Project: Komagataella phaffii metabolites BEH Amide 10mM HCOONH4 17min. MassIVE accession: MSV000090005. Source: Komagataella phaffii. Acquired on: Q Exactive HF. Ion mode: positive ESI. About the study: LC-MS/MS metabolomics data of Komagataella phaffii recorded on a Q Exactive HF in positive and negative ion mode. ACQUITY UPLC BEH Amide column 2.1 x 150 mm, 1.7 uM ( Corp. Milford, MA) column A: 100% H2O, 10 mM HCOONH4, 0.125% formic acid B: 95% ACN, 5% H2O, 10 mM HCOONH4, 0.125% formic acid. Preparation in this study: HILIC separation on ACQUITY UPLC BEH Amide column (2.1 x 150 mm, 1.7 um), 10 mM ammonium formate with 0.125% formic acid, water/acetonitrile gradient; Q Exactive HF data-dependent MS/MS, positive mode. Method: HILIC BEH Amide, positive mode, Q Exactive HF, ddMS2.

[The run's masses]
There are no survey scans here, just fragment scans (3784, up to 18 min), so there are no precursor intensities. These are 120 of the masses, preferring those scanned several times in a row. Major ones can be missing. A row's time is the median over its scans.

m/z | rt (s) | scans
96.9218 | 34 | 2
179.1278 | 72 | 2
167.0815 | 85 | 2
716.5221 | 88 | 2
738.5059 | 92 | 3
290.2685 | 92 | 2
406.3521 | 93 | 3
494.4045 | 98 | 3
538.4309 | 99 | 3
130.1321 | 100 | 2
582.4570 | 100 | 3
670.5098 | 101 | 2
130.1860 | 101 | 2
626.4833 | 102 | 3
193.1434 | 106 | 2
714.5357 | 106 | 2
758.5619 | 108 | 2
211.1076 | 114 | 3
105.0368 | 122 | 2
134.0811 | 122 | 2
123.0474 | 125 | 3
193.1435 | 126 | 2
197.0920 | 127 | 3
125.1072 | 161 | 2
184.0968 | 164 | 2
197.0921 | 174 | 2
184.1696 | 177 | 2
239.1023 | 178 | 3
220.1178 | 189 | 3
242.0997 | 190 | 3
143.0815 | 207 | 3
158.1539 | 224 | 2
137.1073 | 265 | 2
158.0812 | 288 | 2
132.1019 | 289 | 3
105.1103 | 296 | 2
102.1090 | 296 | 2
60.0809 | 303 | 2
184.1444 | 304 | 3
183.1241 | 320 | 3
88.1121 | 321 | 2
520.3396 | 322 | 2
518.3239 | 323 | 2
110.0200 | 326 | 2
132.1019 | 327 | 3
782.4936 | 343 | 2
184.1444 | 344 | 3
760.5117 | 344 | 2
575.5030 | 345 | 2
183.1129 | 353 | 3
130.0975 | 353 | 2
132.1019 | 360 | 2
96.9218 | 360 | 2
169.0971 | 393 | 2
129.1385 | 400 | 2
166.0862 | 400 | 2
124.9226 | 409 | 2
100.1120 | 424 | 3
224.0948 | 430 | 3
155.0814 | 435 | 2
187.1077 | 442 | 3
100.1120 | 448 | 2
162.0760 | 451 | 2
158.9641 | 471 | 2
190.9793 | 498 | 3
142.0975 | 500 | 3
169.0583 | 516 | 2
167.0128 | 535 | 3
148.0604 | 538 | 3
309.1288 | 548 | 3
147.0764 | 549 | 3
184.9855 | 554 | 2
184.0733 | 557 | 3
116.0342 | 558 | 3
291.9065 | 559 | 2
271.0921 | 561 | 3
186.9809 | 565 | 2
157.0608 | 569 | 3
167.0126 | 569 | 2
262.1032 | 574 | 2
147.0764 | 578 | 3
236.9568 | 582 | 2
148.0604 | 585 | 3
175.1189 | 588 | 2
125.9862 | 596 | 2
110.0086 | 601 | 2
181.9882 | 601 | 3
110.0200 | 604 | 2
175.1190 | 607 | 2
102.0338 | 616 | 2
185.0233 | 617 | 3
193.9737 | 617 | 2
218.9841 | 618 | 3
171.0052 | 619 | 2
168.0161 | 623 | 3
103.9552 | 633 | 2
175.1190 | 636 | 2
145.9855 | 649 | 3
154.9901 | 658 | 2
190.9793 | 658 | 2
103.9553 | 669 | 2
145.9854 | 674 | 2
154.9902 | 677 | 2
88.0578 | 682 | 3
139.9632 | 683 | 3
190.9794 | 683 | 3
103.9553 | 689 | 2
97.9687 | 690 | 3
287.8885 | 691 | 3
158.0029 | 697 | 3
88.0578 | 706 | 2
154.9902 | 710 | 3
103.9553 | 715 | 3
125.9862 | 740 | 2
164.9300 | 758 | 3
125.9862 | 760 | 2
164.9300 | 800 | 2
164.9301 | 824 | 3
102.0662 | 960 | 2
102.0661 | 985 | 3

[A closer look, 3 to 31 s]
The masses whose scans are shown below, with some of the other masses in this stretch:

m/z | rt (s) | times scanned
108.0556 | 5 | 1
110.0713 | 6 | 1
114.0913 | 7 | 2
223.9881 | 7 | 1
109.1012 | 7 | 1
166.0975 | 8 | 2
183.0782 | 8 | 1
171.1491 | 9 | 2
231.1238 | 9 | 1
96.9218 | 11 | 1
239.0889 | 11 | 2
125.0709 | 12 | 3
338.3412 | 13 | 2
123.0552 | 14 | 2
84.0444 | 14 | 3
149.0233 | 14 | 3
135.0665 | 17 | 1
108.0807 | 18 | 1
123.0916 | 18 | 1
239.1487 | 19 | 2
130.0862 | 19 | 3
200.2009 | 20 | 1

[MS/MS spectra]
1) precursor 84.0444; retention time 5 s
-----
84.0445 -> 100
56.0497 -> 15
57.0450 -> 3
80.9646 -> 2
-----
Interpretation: Ion C4H6NO+, likely [M+H]+ of C4H5NO; structure open. Confidence 0.91.
Possible structures for C4H5NO [M+H]+ (probability): allyl isocyanate, C=CCN=C=O, p=0.06; 3-methylideneazetidin-2-one, C=C1CNC1=O, p=0.04; not listed, p=0.90
Fragment ions: 84.0445 C4H6NO+ (precursor); 56.0497 C3H6N+ loss of CO

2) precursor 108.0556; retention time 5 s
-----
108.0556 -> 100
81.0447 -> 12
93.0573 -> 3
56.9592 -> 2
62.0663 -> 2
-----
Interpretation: Ion C5H6N3+, likely [M+H]+ of C5H5N3; structure open. Confidence 0.92.
Possible structures for C5H5N3 [M+H]+ (probability): 2-(1H-imidazol-5-yl)acetonitrile, N#CCc1cnc[nH]1, p=0.14; not listed, p=0.86
Fragment ions: 108.0556 C5H6N3+ (precursor); 81.0447 C4H5N2+ loss of HCN

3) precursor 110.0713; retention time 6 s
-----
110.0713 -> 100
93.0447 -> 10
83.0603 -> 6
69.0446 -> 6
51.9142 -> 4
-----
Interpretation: Composition C5H8N3+; not identified further. Confidence 1.00.
Fragment ions: 110.0713 C5H8N3+ (precursor); 93.0447 C5H5N2+ loss of NH3; 83.0603 C4H7N2+ loss of HCN; 69.0446 C3H5N2+ loss of C2H3N

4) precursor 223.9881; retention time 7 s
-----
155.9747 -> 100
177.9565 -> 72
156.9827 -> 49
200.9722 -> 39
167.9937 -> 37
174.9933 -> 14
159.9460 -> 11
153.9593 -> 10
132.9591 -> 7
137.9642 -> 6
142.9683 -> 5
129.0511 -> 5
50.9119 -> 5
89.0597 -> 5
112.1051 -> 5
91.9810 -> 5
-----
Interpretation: Likely inorganic or metal-containing ion. Confidence 0.80.

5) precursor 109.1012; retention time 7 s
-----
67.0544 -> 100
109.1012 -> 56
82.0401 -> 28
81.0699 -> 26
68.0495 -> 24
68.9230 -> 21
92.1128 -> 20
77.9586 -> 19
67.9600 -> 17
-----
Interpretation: Composition C8H13+; not identified further. May be an in-source fragment.

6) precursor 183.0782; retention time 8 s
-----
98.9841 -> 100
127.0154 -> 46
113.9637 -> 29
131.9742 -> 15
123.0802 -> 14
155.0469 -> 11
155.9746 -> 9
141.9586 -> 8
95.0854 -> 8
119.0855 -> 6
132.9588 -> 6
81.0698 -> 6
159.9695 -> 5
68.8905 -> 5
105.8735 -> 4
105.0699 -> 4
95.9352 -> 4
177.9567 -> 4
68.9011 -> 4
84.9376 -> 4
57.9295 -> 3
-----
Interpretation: Tentatively Triethyl phosphate, CCOP(=O)(OCC)OCC (C6H15O4P, [M+H]+). The call may need more than this one scan. Confidence 0.68.
Possible structures for C6H15O4P [M+H]+ (probability): Triethyl phosphate, CCOP(=O)(OCC)OCC, p=0.68; not listed, p=0.32
Fragment ions: 155.0469 C4H12O4P+ loss of C2H4; 127.0154 C2H8O4P+ loss of C4H8; 98.9841 H4O4P+ loss of C6H12; 81.0698 C6H9+

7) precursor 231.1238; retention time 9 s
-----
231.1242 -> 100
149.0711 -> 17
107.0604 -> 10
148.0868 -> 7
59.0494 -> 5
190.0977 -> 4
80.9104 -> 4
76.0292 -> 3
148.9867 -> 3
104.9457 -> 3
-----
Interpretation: Ion C12H15N4O+, likely [M+H]+ of C12H14N4O; structure open. Confidence 0.80.
Fragment ions: 231.1242 C12H15N4O+ (precursor); 190.0977 C10H12N3O+ loss of C2H3N; 149.0711 C8H9N2O+ loss of C4H6N2; 148.0868 C8H10N3+ loss of C4H5NO; 107.0604 C6H7N2+; 59.0494 C3H7O+

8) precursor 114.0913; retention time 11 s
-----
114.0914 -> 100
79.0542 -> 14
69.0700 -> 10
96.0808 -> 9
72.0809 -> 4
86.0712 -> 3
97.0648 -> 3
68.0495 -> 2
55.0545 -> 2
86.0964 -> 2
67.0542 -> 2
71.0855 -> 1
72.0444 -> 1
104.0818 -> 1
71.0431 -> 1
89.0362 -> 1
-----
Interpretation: Composition C6H12NO+; not identified further. Confidence 1.00.
Fragment ions: 114.0914 C6H12NO+ (precursor); 97.0648 C6H9O+ loss of NH3; 96.0808 C6H10N+ loss of H2O; 86.0964 C5H12N+ loss of CO; 79.0542 C6H7+ loss of H2O + NH3; 72.0809 C4H10N+ loss of C2H2O; 72.0444 C3H6NO+ loss of C3H6; 71.0855 C5H11+ loss of HNCO; 69.0700 C5H9+ loss of CH3NO; 68.0495 C4H6N+ loss of C2H6O; 67.0542 C5H7+ loss of CH5NO; 55.0545 C4H7+ loss of C2H5NO

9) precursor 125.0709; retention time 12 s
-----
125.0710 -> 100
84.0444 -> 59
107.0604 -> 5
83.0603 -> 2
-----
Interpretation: Composition C6H9N2O+; not identified further. Confidence 1.00.
Fragment ions: 125.0710 C6H9N2O+ (precursor); 107.0604 C6H7N2+ loss of H2O; 84.0444 C4H6NO+ loss of C2H3N; 83.0603 C4H7N2+ loss of C2H2O

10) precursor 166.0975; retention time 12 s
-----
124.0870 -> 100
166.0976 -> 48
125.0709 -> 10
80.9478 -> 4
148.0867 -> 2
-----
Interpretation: Ion C8H12N3O+, likely [M+H]+ of C8H11N3O; structure open. Confidence 0.99. Likely class: Organonitrogen compounds.
Possible structures for C8H11N3O [M+H]+ (probability): N-(4,6-dimethylpyrimidin-2-yl)acetamide, CC(=O)Nc1nc(C)cc(C)n1, p=0.05; N-(2,5-dimethylpyrimidin-4-yl)acetamide, CC(=O)Nc1nc(C)ncc1C (in silico), p=0.05; not listed, p=0.90
Fragment ions: 166.0976 C8H12N3O+ (precursor); 125.0709 C6H9N2O+ loss of C2H3N; 124.0870 C6H10N3+ loss of C2H2O

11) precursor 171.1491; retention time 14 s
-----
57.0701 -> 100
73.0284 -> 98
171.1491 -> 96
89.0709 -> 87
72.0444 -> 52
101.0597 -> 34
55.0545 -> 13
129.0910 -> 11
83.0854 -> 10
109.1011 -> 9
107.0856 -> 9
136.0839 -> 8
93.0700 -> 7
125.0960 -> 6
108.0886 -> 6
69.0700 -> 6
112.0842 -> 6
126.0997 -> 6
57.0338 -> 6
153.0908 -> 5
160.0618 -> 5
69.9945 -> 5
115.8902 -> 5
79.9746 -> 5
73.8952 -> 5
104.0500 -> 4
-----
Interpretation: Ion C9H19N2O+, likely [M+H]+ of C9H18N2O; structure open. Confidence 0.97.
Possible structures for C9H18N2O [M+H]+ (probability): 3-Cyclohexyl-1,1-dimethylurea, CN(C)C(=O)NC1CCCCC1, p=0.27; N,N,4,4,6-pentamethyl-5,6-dihydro-1,3-oxazin-2-amine, CC1CC(C)(C)N=C(N(C)C)O1, p=0.05; not listed, p=0.68
Fragment ions: 171.1491 C9H19N2O+ (precursor); 125.0960 C8H13O+ loss of CH6N2; 109.1011 C8H13+ loss of CH6N2O; 107.0856 C8H11+; 93.0700 C7H9+; 89.0709 C3H9N2O+ loss of C6H10; 83.0854 C6H11+ loss of C3H8N2O; 72.0444 C3H6NO+ loss of C6H13N; 69.0700 C5H9+; 57.0701 C4H9+; 57.0338 C3H5O+; 55.0545 C4H7+

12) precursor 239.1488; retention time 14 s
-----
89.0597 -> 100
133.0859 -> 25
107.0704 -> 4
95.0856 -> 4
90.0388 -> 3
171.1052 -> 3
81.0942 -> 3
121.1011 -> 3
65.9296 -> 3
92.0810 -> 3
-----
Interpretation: [M+H]+ of C10H22O6; probably pentaethylene glycol, OCCOCCOCCOCCOCCO or a near isomer. Confidence 0.80. Likely class: Organooxygen compounds.
Possible structures for C10H22O6 [M+H]+ (probability): pentaethylene glycol, OCCOCCOCCOCCOCCO, p=0.44; not listed, p=0.56
Fragment ions: 133.0859 C6H13O3+; 107.0704 C4H11O3+; 95.0856 C7H11+; 89.0597 C4H9O2+

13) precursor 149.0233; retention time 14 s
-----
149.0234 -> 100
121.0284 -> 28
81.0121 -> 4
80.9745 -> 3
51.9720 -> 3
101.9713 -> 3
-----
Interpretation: Composition C8H5O3+; not identified further. Confidence 0.99.
Fragment ions: 149.0234 C8H5O3+ (precursor); 121.0284 C7H5O2+ loss of CO

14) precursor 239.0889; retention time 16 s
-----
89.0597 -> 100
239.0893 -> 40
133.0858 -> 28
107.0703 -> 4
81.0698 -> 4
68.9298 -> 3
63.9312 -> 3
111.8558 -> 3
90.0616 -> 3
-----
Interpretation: Tentative composition C10H16NaO5+. The call may need more than this one scan. Confidence 0.55.
Fragment ions: 239.0893 C10H16NaO5+ (precursor); 133.0858 C6H13O3+; 89.0597 C4H9O2+

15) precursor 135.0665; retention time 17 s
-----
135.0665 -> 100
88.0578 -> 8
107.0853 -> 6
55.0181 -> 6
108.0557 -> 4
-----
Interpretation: Tentative composition C6H7N4+.

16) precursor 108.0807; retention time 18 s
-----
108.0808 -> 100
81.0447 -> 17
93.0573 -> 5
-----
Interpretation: Ion C7H10N+, likely [M+H]+ of C7H9N; structure open.

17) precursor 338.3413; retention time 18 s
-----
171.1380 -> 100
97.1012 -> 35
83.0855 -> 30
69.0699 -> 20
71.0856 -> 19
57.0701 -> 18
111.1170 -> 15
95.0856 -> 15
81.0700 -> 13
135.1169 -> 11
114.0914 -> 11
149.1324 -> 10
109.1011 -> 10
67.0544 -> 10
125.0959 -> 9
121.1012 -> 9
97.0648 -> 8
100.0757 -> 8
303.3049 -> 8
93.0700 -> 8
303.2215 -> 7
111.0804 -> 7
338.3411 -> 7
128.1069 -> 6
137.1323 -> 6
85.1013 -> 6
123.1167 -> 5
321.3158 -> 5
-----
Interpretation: Composition C22H44NO+; not identified further. Confidence 0.99.
Fragment ions: 338.3411 C22H44NO+ (precursor); 321.3158 C22H41O+ loss of NH3; 303.3049 C22H39+ loss of H2O + NH3; 149.1324 C11H17+; 137.1323 C10H17+; 135.1169 C10H15+; 128.1069 C7H14NO+; 125.0959 C8H13O+; 123.1167 C9H15+; 121.1012 C9H13+; 114.0914 C6H12NO+; 111.1170 C8H15+; 111.0804 C7H11O+; 109.1011 C8H13+; 100.0757 C5H10NO+; 97.1012 C7H13+; 97.0648 C6H9O+; 95.0856 C7H11+; 93.0700 C7H9+; 85.1013 C6H13+; 83.0855 C6H11+; 81.0700 C6H9+; 71.0856 C5H11+; 69.0699 C5H9+; 67.0544 C5H7+; 57.0701 C4H9+

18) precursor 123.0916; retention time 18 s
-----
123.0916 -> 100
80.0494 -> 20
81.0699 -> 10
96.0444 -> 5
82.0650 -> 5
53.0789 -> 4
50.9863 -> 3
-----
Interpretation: Formula candidates: C7H11N2+ 0.63. If right, neutral C7H10N2, [M+H]+. Under C7H11N2+: fragments: 82.0650 C5H8N+, 81.0699 C6H9+, 80.0494 C5H6N+.

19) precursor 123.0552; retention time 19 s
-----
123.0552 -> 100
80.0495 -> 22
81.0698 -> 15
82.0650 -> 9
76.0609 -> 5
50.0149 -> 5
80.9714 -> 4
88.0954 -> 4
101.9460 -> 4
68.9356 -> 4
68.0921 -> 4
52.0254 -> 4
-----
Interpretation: Tentatively Nicotinamide, NC(=O)c1cccnc1 (C6H6N2O, [M+H]+).

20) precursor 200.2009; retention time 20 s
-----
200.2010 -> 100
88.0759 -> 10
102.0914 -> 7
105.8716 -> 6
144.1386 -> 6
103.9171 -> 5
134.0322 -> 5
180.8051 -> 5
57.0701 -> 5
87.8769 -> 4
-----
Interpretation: Ion C12H26NO+, likely [M+H]+ of C12H25NO; structure open. Confidence 0.95.
Possible structures for C12H25NO [M+H]+ (probability): Dodecanamide, CCCCCCCCCCCC(N)=O, p=0.44; not listed, p=0.56
Fragment ions: 200.2010 C12H26NO+ (precursor); 144.1386 C8H18NO+ loss of C4H8; 102.0914 C5H12NO+ loss of C7H14; 88.0759 C4H10NO+; 57.0701 C4H9+

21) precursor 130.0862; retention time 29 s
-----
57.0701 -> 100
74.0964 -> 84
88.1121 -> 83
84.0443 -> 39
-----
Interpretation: Ion C6H12NO2+, likely [M+H]+ of C6H11NO2; structure open. Confidence 0.85.
Fragment ions: 84.0443 C4H6NO+ loss of C2H6O; 74.0964 C4H12N+ loss of C2O2; 57.0701 C4H9+ loss of C2H3NO2

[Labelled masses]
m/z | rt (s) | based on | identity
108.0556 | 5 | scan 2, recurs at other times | probably C5H5N3 [M+H]+ (perhaps background, or a peak's tail)
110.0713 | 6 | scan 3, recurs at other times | C5H8N3+ (perhaps background, or a peak's tail)
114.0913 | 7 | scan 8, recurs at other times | C6H12NO+ (perhaps background, or a peak's tail)
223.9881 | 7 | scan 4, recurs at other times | probably an inorganic or metal-containing ion (perhaps background, or a peak's tail)
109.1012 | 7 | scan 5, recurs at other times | probably C8H13+ (perhaps background, or a peak's tail)
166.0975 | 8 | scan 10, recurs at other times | probably C8H11N3O [M+H]+ (perhaps background, or a peak's tail)
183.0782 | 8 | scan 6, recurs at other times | tentatively Triethyl phosphate, C6H15O4P [M+H]+, usually a lab contaminant (perhaps background, or a peak's tail)
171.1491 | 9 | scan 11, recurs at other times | probably C9H18N2O [M+H]+ (perhaps background, or a peak's tail)
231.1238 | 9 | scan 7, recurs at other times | probably C12H14N4O [M+H]+ (perhaps background, or a peak's tail)
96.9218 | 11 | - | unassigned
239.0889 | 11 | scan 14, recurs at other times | tentatively C10H16NaO5+ (perhaps background, or a peak's tail)
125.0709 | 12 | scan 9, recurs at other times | C6H9N2O+ (perhaps background, or a peak's tail)
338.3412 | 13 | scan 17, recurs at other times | C22H44NO+ (perhaps background, or a peak's tail)
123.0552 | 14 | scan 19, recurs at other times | tentatively Nicotinamide, C6H6N2O [M+H]+ (perhaps background, or a peak's tail)
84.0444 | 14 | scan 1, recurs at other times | probably C4H5NO [M+H]+ (perhaps background, or a peak's tail)
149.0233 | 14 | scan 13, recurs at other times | C8H5O3+ (perhaps background, or a peak's tail)
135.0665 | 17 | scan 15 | tentatively C6H7N4+
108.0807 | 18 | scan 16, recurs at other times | probably C7H9N [M+H]+ (perhaps background, or a peak's tail)
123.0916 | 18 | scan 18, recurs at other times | unassigned (perhaps background, or a peak's tail)
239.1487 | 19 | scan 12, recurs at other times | likely pentaethylene glycol or an isomer, C10H22O6 [M+H]+, usually a lab contaminant (perhaps background, or a peak's tail)
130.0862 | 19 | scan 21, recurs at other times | probably C6H11NO2 [M+H]+ (perhaps background, or a peak's tail)
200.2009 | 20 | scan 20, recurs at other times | probably C12H25NO [M+H]+ (perhaps background, or a peak's tail)